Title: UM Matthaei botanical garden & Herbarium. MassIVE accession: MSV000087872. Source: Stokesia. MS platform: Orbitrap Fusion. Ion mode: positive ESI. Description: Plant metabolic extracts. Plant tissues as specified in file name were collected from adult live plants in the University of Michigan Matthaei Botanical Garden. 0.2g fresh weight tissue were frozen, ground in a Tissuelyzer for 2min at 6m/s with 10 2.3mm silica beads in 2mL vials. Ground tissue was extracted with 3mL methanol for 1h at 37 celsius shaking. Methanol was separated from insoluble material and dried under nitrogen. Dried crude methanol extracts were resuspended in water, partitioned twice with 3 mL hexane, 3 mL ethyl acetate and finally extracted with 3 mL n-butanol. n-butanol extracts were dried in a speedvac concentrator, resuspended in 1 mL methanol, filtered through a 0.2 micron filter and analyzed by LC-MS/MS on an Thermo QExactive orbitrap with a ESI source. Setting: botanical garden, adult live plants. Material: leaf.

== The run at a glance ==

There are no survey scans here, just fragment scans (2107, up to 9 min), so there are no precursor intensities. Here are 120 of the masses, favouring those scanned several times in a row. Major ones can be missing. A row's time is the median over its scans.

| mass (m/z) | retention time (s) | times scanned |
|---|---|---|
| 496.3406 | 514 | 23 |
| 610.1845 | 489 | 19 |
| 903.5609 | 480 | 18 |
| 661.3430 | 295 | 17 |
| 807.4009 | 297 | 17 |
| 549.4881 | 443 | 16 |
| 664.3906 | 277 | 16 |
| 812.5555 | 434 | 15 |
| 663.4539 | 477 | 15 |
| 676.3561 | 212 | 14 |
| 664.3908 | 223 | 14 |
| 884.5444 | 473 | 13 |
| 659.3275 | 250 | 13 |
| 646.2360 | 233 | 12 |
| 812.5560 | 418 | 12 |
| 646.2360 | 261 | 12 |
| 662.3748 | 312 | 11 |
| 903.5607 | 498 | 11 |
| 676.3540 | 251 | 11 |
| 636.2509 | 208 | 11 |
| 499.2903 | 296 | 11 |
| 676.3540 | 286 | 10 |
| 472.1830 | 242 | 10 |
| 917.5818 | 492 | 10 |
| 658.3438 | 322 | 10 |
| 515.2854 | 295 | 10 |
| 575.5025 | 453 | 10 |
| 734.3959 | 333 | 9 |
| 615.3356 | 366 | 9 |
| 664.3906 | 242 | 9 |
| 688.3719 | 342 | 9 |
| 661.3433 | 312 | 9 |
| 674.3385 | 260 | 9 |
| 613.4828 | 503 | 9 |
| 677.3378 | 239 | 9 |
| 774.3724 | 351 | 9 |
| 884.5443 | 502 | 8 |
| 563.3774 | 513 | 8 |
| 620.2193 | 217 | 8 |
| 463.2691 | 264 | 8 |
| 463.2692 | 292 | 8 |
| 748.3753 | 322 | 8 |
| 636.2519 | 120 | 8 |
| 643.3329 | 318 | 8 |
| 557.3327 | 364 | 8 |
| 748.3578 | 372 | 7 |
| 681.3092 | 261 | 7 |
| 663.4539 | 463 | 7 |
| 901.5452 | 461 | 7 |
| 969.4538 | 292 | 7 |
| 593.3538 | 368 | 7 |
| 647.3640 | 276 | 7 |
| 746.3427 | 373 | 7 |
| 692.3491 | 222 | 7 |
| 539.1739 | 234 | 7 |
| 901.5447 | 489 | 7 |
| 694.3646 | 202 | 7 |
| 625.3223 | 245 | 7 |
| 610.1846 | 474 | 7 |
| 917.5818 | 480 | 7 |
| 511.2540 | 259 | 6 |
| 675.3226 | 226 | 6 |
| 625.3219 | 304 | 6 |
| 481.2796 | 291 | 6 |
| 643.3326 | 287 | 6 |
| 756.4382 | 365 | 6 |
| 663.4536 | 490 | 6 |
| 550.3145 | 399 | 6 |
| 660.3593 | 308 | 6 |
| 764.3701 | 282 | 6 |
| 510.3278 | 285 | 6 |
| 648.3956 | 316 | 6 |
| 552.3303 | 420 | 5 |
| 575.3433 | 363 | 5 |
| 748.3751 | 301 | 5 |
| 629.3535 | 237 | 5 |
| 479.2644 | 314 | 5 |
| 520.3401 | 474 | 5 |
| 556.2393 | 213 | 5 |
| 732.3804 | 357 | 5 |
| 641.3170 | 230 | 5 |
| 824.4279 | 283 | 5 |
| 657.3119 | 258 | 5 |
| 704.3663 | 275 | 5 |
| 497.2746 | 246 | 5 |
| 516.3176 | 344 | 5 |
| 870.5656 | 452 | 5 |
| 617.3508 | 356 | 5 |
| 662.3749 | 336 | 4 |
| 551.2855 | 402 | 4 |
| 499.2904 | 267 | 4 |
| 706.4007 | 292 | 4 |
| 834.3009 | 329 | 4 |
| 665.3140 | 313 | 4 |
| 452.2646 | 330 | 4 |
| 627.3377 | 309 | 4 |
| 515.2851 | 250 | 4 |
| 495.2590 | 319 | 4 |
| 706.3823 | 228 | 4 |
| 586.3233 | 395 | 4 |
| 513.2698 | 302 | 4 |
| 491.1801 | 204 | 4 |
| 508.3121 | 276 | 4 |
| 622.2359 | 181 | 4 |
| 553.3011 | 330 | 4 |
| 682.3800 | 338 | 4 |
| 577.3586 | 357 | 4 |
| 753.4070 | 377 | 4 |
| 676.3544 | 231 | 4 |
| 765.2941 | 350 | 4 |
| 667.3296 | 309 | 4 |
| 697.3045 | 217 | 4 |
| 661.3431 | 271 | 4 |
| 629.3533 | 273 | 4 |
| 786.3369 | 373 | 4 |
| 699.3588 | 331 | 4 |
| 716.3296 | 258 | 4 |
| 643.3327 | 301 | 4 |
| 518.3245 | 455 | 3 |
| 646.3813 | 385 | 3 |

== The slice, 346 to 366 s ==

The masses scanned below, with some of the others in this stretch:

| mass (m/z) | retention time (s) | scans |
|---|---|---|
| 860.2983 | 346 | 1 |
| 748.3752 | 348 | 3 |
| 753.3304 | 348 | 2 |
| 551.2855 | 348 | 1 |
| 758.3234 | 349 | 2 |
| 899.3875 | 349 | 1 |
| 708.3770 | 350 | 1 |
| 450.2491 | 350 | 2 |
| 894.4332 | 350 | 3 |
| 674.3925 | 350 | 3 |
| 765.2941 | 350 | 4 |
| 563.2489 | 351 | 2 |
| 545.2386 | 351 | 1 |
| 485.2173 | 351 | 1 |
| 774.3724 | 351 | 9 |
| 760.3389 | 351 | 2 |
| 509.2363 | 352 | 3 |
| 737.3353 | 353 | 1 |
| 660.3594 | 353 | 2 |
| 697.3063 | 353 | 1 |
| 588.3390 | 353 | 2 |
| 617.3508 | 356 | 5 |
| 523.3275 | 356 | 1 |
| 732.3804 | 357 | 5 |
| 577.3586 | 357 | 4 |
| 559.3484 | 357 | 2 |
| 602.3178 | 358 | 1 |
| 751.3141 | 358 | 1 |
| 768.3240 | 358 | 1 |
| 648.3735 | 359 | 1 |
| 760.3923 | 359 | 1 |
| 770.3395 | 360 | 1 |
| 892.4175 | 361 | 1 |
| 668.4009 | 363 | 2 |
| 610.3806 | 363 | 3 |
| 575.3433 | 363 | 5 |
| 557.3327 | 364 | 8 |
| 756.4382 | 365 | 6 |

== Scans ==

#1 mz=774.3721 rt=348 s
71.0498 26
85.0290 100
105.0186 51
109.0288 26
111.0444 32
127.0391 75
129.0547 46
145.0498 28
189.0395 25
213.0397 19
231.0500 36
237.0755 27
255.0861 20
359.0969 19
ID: Low-mass fragments fit 129.0547 C6H9O3+, 127.0391 C6H7O3+, 111.0444 C6H7O2+, 109.0288 C6H5O2+, 105.0186 C3H5O4+, 85.0290 C4H5O2+, 71.0498 C4H7O+.

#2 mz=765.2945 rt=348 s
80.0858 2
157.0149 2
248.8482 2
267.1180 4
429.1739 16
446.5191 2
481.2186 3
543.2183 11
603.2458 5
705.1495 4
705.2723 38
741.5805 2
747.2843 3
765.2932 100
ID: C35H50NaO17+; most likely C35H50O17 as [M+Na]+. No structure assigned. (p = 0.95).
Annotated peaks: 765.2932 C35H50NaO17+ precursor | 747.2843 C35H48NaO16+ (loss of H2O) | 705.2723 C33H46NaO15+ (loss of C2H4O2) | 543.2183 C27H36NaO10+ | 481.2186 C26H34NaO7+ | 267.1180 C21H15+

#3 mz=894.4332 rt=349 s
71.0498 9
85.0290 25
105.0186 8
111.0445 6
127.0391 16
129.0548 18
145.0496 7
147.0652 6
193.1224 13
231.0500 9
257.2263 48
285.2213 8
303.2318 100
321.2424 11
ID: C41H68NO20+; most likely C41H64O20 as [M+NH4]+. No structure assigned. (p = 0.98).
Annotated peaks: 321.2424 C20H33O3+ | 303.2318 C20H31O2+ | 285.2213 C20H29O+ | 257.2263 C19H29+ | 231.0500 C9H11O7+ | 193.1224 C12H17O2+ | 147.0652 C6H11O4+ | 145.0496 C6H9O4+ | 129.0548 C6H9O3+ | 127.0391 C6H7O3+ | 111.0445 C6H7O2+ | 105.0186 C3H5O4+ | 85.0290 C4H5O2+ | 71.0498 C4H7O+

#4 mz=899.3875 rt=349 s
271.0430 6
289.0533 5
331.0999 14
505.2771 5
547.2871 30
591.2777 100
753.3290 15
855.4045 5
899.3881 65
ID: Elutes with scan 3, and together they fit one molecule, C41H64O20, as [M+NH4]+ there and [M+Na]+ here. The ion is then C41H64NaO20+.
Annotated peaks: 899.3881 C41H64NaO20+ precursor | 753.3290 C35H54NaO16+ | 547.2871 C28H44NaO9+ | 505.2771 C26H42NaO8+ | 331.0999 C12H20NaO9+ | 289.0533 C9H14NaO9+ | 271.0430 C9H12NaO8+

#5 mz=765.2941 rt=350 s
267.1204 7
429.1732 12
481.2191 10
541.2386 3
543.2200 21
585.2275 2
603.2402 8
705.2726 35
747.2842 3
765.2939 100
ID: C35H50NaO17+; most likely C35H50O17 as [M+Na]+. No structure assigned. (p = 0.97).
Annotated peaks: 765.2939 C35H50NaO17+ precursor | 747.2842 C35H48NaO16+ (loss of H2O) | 705.2726 C33H46NaO15+ (loss of C2H4O2) | 603.2402 C29H40NaO12+ | 543.2200 C27H36NaO10+ | 541.2386 C28H38NaO9+ | 481.2191 C26H34NaO7+ | 429.1732 C18H30NaO10+ | 267.1204 C12H20NaO5+

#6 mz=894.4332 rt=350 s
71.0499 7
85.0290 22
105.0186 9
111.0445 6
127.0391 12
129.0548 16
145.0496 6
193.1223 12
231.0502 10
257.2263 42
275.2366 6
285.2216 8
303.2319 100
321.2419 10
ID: C41H68NO20+; most likely C41H64O20 as [M+NH4]+. No structure assigned. (p = 0.98).
Annotated peaks: 321.2419 C20H33O3+ | 303.2319 C20H31O2+ | 285.2216 C20H29O+ | 275.2366 C19H31O+ | 257.2263 C19H29+ | 231.0502 C9H11O7+ | 193.1223 C12H17O2+ | 145.0496 C6H9O4+ | 129.0548 C6H9O3+ | 127.0391 C6H7O3+ | 111.0445 C6H7O2+ | 105.0186 C3H5O4+ | 85.0290 C4H5O2+ | 71.0499 C4H7O+

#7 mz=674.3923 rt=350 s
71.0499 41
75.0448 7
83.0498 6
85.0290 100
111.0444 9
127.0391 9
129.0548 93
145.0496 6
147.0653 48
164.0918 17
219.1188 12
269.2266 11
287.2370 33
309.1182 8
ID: Best ion formula, uncertain: C28H61NNaO15+. Another ion of the same compound would help confirm this. (p = 0.75).
Annotated peaks: 309.1182 C12H21O9+ | 287.2370 C20H31O+ | 269.2266 C20H29+ | 164.0918 C6H14NO4+ | 147.0653 C6H11O4+ | 145.0496 C6H9O4+ | 129.0548 C6H9O3+ | 127.0391 C6H7O3+ | 111.0444 C6H7O2+ | 85.0290 C4H5O2+ | 83.0498 C5H7O+ | 75.0448 C3H7O2+ | 71.0499 C4H7O+

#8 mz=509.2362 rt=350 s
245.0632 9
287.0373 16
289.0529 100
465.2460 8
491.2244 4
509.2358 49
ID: C24H38NaO10+; most likely C24H38O10 as [M+Na]+. No structure assigned. (p = 0.99).
Annotated peaks: 509.2358 C24H38NaO10+ precursor | 491.2244 C24H36NaO9+ (loss of H2O) | 465.2460 C23H38NaO8+ (loss of CO2) | 289.0529 C9H14NaO9+ | 287.0373 C9H12NaO9+ | 245.0632 C8H14NaO7+

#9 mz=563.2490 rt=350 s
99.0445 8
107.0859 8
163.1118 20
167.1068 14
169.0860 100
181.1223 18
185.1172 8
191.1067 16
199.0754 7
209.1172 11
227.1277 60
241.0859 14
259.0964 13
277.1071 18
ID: Ion formula C29H39O11+; adduct and structure open. (p = 0.97).
Annotated peaks: 277.1071 C15H17O5+ | 259.0964 C15H15O4+ | 241.0859 C15H13O3+ | 227.1277 C12H19O4+ | 209.1172 C12H17O3+ | 199.0754 C13H11O2+ | 191.1067 C12H15O2+ | 185.1172 C10H17O3+ | 181.1223 C11H17O2+ | 169.0860 C9H13O3+ | 167.1068 C10H15O2+ | 163.1118 C11H15O+ | 107.0859 C8H11+ | 99.0445 C5H7O2+

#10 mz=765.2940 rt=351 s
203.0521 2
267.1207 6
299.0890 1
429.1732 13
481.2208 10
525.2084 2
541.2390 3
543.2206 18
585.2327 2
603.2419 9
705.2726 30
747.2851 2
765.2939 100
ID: C35H50NaO17+; most likely C35H50O17 as [M+Na]+. No structure assigned. (p = 0.97).
Annotated peaks: 765.2939 C35H50NaO17+ precursor | 747.2851 C35H48NaO16+ (loss of H2O) | 705.2726 C33H46NaO15+ (loss of C2H4O2) | 603.2419 C29H40NaO12+ | 585.2327 C29H38NaO11+ | 541.2390 C28H38NaO9+ | 525.2084 C27H34NaO9+ | 429.1732 C18H30NaO10+ | 299.0890 C15H16NaO5+ | 267.1207 C12H20NaO5+ | 203.0521 C6H12NaO6+

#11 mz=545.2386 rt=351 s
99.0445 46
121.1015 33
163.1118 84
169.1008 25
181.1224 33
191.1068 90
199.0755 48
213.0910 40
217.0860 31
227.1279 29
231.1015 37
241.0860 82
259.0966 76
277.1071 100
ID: Best ion formula, uncertain: C29H37O10+. (p = 0.79).
Annotated peaks: 277.1071 C15H17O5+ | 259.0966 C15H15O4+ | 241.0860 C15H13O3+ | 231.1015 C14H15O3+ | 227.1279 C12H19O4+ | 217.0860 C13H13O3+ | 213.0910 C14H13O2+ | 199.0755 C13H11O2+ | 191.1068 C12H15O2+ | 181.1224 C11H17O2+ | 169.1008 C13H13+ | 163.1118 C11H15O+ | 121.1015 C9H13+ | 99.0445 C5H7O2+

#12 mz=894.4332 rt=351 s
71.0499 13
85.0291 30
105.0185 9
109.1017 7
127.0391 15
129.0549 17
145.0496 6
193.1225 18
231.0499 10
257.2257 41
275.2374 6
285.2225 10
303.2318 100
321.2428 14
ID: C41H68NO20+; most likely C41H64O20 as [M+NH4]+. No structure assigned. (p = 0.98).
Annotated peaks: 321.2428 C20H33O3+ | 303.2318 C20H31O2+ | 285.2225 C20H29O+ | 275.2374 C19H31O+ | 257.2257 C19H29+ | 231.0499 C9H11O7+ | 193.1225 C12H17O2+ | 145.0496 C6H9O4+ | 129.0549 C6H9O3+ | 127.0391 C6H7O3+ | 109.1017 C8H13+ | 105.0185 C3H5O4+ | 85.0291 C4H5O2+ | 71.0499 C4H7O+

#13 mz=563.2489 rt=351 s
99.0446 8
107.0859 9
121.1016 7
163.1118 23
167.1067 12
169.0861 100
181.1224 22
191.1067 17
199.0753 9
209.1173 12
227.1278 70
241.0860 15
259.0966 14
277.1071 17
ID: Ion formula C29H39O11+; adduct and structure open. (p = 0.97).
Annotated peaks: 277.1071 C15H17O5+ | 259.0966 C15H15O4+ | 241.0860 C15H13O3+ | 227.1278 C12H19O4+ | 209.1173 C12H17O3+ | 199.0753 C13H11O2+ | 191.1067 C12H15O2+ | 181.1224 C11H17O2+ | 169.0861 C9H13O3+ | 167.1067 C10H15O2+ | 163.1118 C11H15O+ | 121.1016 C9H13+ | 107.0859 C8H11+ | 99.0446 C5H7O2+

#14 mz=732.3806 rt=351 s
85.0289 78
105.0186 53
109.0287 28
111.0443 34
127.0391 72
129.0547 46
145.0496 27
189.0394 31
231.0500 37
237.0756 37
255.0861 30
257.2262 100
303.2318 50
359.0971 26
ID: C35H58NO15+; most likely C35H54O15 as [M+NH4]+. No structure assigned. (p = 0.99). Likely class: Prenol lipids.
Annotated peaks: 359.0971 C15H19O10+ | 303.2318 C20H31O2+ | 257.2262 C19H29+ | 255.0861 C12H15O6+ | 237.0756 C12H13O5+ | 231.0500 C9H11O7+ | 189.0394 C7H9O6+ | 145.0496 C6H9O4+ | 129.0547 C6H9O3+ | 127.0391 C6H7O3+ | 111.0443 C6H7O2+ | 109.0287 C6H5O2+ | 105.0186 C3H5O4+ | 85.0289 C4H5O2+

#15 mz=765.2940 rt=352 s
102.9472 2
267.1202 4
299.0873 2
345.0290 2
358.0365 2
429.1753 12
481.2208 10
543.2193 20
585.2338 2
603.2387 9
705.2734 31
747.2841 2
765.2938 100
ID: C35H50NaO17+; most likely C35H50O17 as [M+Na]+. No structure assigned. (p = 0.97).
Annotated peaks: 765.2938 C35H50NaO17+ precursor | 747.2841 C35H48NaO16+ (loss of H2O) | 705.2734 C33H46NaO15+ (loss of C2H4O2) | 603.2387 C29H40NaO12+ | 585.2338 C29H38NaO11+ | 543.2193 C27H36NaO10+ | 267.1202 C12H20NaO5+

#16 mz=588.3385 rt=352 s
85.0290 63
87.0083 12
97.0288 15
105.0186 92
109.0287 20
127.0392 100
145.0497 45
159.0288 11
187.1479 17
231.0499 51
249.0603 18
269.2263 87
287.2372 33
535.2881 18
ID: C29H50NO11+; most likely C29H46O11 as [M+NH4]+. No structure assigned. (p = 0.98).
Annotated peaks: 535.2881 C29H43O9+ (loss of 2 H2O + NH3) | 287.2372 C20H31O+ | 269.2263 C20H29+ | 249.0603 C9H13O8+ | 231.0499 C9H11O7+ | 187.1479 C14H19+ | 159.0288 C6H7O5+ | 145.0497 C6H9O4+ | 127.0392 C6H7O3+ | 109.0287 C6H5O2+ | 105.0186 C3H5O4+ | 97.0288 C5H5O2+ | 87.0083 C3H3O3+ | 85.0290 C4H5O2+

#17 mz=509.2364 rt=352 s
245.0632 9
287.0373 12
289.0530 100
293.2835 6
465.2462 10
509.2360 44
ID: C24H38NaO10+; most likely C24H38O10 as [M+Na]+. No structure assigned. (p = 0.97).
Annotated peaks: 509.2360 C24H38NaO10+ precursor | 465.2462 C23H38NaO8+ (loss of CO2) | 293.2835 C20H37O+ | 289.0530 C9H14NaO9+ | 287.0373 C9H12NaO9+ | 245.0632 C8H14NaO7+

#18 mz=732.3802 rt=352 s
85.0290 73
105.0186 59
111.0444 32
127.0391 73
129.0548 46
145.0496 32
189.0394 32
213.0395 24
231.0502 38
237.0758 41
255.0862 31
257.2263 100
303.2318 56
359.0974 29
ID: C35H58NO15+; most likely C35H54O15 as [M+NH4]+. No structure assigned. (p = 0.99). Likely class: Prenol lipids.
Annotated peaks: 359.0974 C15H19O10+ | 303.2318 C20H31O2+ | 257.2263 C19H29+ | 255.0862 C12H15O6+ | 237.0758 C12H13O5+ | 231.0502 C9H11O7+ | 213.0395 C9H9O6+ | 189.0394 C7H9O6+ | 145.0496 C6H9O4+ | 129.0548 C6H9O3+ | 127.0391 C6H7O3+ | 111.0444 C6H7O2+ | 105.0186 C3H5O4+ | 85.0290 C4H5O2+

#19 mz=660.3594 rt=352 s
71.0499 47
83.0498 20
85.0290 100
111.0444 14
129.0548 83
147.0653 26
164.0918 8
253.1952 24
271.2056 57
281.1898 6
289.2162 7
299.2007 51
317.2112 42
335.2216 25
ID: C32H54NO13+; most likely C32H50O13 as [M+NH4]+. No structure assigned. (p = 1.00).
Annotated peaks: 335.2216 C20H31O4+ | 317.2112 C20H29O3+ | 299.2007 C20H27O2+ | 289.2162 C19H29O2+ | 281.1898 C20H25O+ | 271.2056 C19H27O+ | 253.1952 C19H25+ | 164.0918 C6H14NO4+ | 147.0653 C6H11O4+ | 129.0548 C6H9O3+ | 111.0444 C6H7O2+ | 85.0290 C4H5O2+ | 83.0498 C5H7O+ | 71.0499 C4H7O+

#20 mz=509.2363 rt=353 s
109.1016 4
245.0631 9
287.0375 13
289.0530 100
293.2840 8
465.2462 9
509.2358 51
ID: C24H38NaO10+; most likely C24H38O10 as [M+Na]+. No structure assigned. (p = 0.96).
Annotated peaks: 509.2358 C24H38NaO10+ precursor | 465.2462 C23H38NaO8+ (loss of CO2) | 293.2840 C20H37O+ | 289.0530 C9H14NaO9+ | 287.0375 C9H12NaO9+ | 245.0631 C8H14NaO7+ | 109.1016 C8H13+

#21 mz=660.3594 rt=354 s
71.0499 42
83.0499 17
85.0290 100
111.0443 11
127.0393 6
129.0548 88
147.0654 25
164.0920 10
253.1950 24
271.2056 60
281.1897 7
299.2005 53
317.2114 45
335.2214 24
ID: C32H54NO13+; most likely C32H50O13 as [M+NH4]+. No structure assigned. (p = 1.00).
Annotated peaks: 335.2214 C20H31O4+ | 317.2114 C20H29O3+ | 299.2005 C20H27O2+ | 281.1897 C20H25O+ | 271.2056 C19H27O+ | 253.1950 C19H25+ | 164.0920 C6H14NO4+ | 147.0654 C6H11O4+ | 129.0548 C6H9O3+ | 127.0393 C6H7O3+ | 111.0443 C6H7O2+ | 85.0290 C4H5O2+ | 83.0499 C5H7O+ | 71.0499 C4H7O+

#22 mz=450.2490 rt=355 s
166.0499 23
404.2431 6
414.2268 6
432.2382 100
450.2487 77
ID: Ion formula C24H36NO7+; adduct and structure open. (p = 0.99).
Annotated peaks: 450.2487 C24H36NO7+ precursor | 432.2382 C24H34NO6+ (loss of H2O) | 414.2268 C24H32NO5+ (loss of 2 H2O) | 404.2431 C23H34NO5+ (loss of CH2O2) | 166.0499 C8H8NO3+

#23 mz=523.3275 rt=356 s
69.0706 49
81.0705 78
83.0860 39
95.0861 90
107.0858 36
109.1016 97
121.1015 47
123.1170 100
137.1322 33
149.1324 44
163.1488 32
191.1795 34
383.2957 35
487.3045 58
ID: Best ion formula, uncertain: C29H47O8+. (p = 0.81).
Annotated peaks: 487.3045 C29H43O6+ (loss of 2 H2O) | 383.2957 C26H39O2+ | 191.1795 C14H23+ | 163.1488 C12H19+ | 149.1324 C11H17+ | 137.1322 C10H17+ | 123.1170 C9H15+ | 121.1015 C9H13+ | 109.1016 C8H13+ | 107.0858 C8H11+ | 95.0861 C7H11+ | 83.0860 C6H11+ | 81.0705 C6H9+ | 69.0706 C5H9+

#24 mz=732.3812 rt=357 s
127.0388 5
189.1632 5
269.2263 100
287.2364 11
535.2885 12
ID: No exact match. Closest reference: Nicotianoside IX, C=CC(C)(CCC=C(C)CCC=C(C)CCC=C(C)COC1OC(COC(=O)CC(=O)O)C(O)C(O)C1O)OC1OC(CO)C(O)C(O)C1O ([M+NH4]+ 734.3957), shifted by -2.0157 (-H2). (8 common, 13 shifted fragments) That gives C35H54O15 ([M+NH4]+). The formula is firmer than the structure.
Annotated peaks: 535.2885 C29H43O9+ | 287.2364 C20H31O+ | 269.2263 C20H29+ | 189.1632 C14H21+ | 127.0388 C6H7O3+

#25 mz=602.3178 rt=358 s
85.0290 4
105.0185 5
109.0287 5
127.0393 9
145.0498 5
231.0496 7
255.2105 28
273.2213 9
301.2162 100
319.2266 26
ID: C29H48NO12+; most likely C29H44O12 as [M+NH4]+. No structure assigned. (p = 0.96).
Annotated peaks: 319.2266 C20H31O3+ | 301.2162 C20H29O2+ | 273.2213 C19H29O+ | 255.2105 C19H27+ | 231.0496 C9H11O7+ | 145.0498 C6H9O4+ | 127.0393 C6H7O3+ | 109.0287 C6H5O2+ | 105.0185 C3H5O4+ | 85.0290 C4H5O2+

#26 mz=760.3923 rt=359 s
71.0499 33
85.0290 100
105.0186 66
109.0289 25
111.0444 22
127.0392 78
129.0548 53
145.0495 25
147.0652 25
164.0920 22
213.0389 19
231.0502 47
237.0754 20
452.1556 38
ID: Low-mass fragments fit 129.0548 C6H9O3+, 127.0392 C6H7O3+, 111.0444 C6H7O2+, 109.0289 C6H5O2+, 105.0186 C3H5O4+, 85.0290 C4H5O2+, 71.0499 C4H7O+.

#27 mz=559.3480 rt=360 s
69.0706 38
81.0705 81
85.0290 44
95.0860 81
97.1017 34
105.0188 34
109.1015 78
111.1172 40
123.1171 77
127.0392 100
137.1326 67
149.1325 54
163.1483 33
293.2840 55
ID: Best ion formula, uncertain: C29H51O10+. (p = 0.81).
Annotated peaks: 293.2840 C20H37O+ | 163.1483 C12H19+ | 149.1325 C11H17+ | 137.1326 C10H17+ | 127.0392 C6H7O3+ | 123.1171 C9H15+ | 111.1172 C8H15+ | 109.1015 C8H13+ | 105.0188 C3H5O4+ | 97.1017 C7H13+ | 95.0860 C7H11+ | 85.0290 C4H5O2+ | 81.0705 C6H9+ | 69.0706 C5H9+

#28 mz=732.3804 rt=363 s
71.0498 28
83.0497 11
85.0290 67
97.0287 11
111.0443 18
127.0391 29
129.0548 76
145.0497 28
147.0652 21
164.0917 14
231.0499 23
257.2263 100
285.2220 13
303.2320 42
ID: C35H58NO15+; most likely C35H54O15 as [M+NH4]+. No structure assigned. (p = 0.97). Likely class: Prenol lipids.
Annotated peaks: 303.2320 C20H31O2+ | 285.2220 C20H29O+ | 257.2263 C19H29+ | 231.0499 C9H11O7+ | 164.0917 C6H14NO4+ | 147.0652 C6H11O4+ | 145.0497 C6H9O4+ | 129.0548 C6H9O3+ | 127.0391 C6H7O3+ | 111.0443 C6H7O2+ | 97.0287 C5H5O2+ | 85.0290 C4H5O2+ | 83.0497 C5H7O+ | 71.0498 C4H7O+

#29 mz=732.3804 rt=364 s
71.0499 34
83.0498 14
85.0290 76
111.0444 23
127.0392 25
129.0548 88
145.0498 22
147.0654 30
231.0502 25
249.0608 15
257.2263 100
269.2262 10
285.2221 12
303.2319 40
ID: C35H58NO15+; most likely C35H54O15 as [M+NH4]+. No structure assigned. (p = 0.97).
Annotated peaks: 303.2319 C20H31O2+ | 285.2221 C20H29O+ | 269.2262 C20H29+ | 257.2263 C19H29+ | 249.0608 C9H13O8+ | 231.0502 C9H11O7+ | 147.0654 C6H11O4+ | 145.0498 C6H9O4+ | 129.0548 C6H9O3+ | 127.0392 C6H7O3+ | 111.0444 C6H7O2+ | 85.0290 C4H5O2+ | 83.0498 C5H7O+ | 71.0499 C4H7O+

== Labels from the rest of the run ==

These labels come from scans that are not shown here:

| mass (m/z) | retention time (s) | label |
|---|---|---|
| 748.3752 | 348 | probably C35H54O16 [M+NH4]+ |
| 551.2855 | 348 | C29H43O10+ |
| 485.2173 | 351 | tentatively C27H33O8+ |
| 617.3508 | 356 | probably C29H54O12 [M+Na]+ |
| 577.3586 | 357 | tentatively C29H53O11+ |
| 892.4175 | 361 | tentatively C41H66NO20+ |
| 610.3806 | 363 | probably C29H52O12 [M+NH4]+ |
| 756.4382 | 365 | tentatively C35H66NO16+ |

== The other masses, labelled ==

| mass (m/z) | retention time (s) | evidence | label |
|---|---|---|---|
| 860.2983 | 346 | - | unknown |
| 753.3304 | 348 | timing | probably [M+Na]+ of the molecule that gives 748.3752 (C35H54O16) |
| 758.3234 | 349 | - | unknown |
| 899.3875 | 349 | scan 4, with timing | probably [M+Na]+ of the molecule that gives 894.4332 (C41H64O20) |
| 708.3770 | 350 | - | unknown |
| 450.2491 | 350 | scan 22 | C24H36NO7+ |
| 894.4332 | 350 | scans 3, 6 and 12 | probably C41H64O20 [M+NH4]+ |
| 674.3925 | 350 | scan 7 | tentatively C28H61NNaO15+ |
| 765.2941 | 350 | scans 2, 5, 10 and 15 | probably C35H50O17 [M+Na]+ |
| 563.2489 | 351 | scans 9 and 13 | C29H39O11+ |
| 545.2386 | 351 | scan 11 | tentatively C29H37O10+ |
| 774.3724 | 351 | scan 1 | unknown |
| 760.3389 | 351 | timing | probably [M+NH4]+ of the molecule that gives 765.2941 (C35H50O17) |
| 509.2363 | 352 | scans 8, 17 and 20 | probably C24H38O10 [M+Na]+ |
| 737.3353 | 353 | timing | probably [M+Na]+ of the molecule that gives 732.3804 (C35H54O15) |
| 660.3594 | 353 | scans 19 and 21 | probably C32H50O13 [M+NH4]+ |
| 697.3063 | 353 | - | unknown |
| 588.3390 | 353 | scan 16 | probably C29H46O11 [M+NH4]+ |
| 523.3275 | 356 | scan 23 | tentatively C29H47O8+ |
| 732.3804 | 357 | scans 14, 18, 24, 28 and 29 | probably C35H54O15 [M+NH4]+ |
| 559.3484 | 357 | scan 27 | tentatively C29H51O10+ |
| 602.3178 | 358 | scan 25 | probably C29H44O12 [M+NH4]+ |
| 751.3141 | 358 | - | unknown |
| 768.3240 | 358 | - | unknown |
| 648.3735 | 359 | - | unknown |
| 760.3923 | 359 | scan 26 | unknown |
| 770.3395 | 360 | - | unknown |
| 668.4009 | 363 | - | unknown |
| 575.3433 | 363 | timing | probably [M+H-H2O]+ of the molecule that gives 610.3806 (C29H52O12) |
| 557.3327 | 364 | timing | probably [M+H-2H2O]+ of the molecule that gives 610.3806 (C29H52O12) |

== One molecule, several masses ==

- At 348 s, 2 masses probably come from one molecule, C35H54O16: 748.3752 [M+NH4]+ and 753.3304 [M+Na]+.
- At 350 s, 2 masses probably come from one molecule, C41H64O20: 894.4332 [M+NH4]+ and 899.3875 [M+Na]+.
- At 350 s, 2 masses probably come from one molecule, C35H50O17: 765.2941 [M+Na]+ and 760.3389 [M+NH4]+.
- At 357 s, 2 masses probably come from one molecule, C35H54O15: 732.3804 [M+NH4]+ and 737.3353 [M+Na]+.
- At 363 s, 3 masses probably come from one molecule, C29H52O12: 610.3806 [M+NH4]+, 575.3433 [M+H-H2O]+ and 557.3327 [M+H-2H2O]+.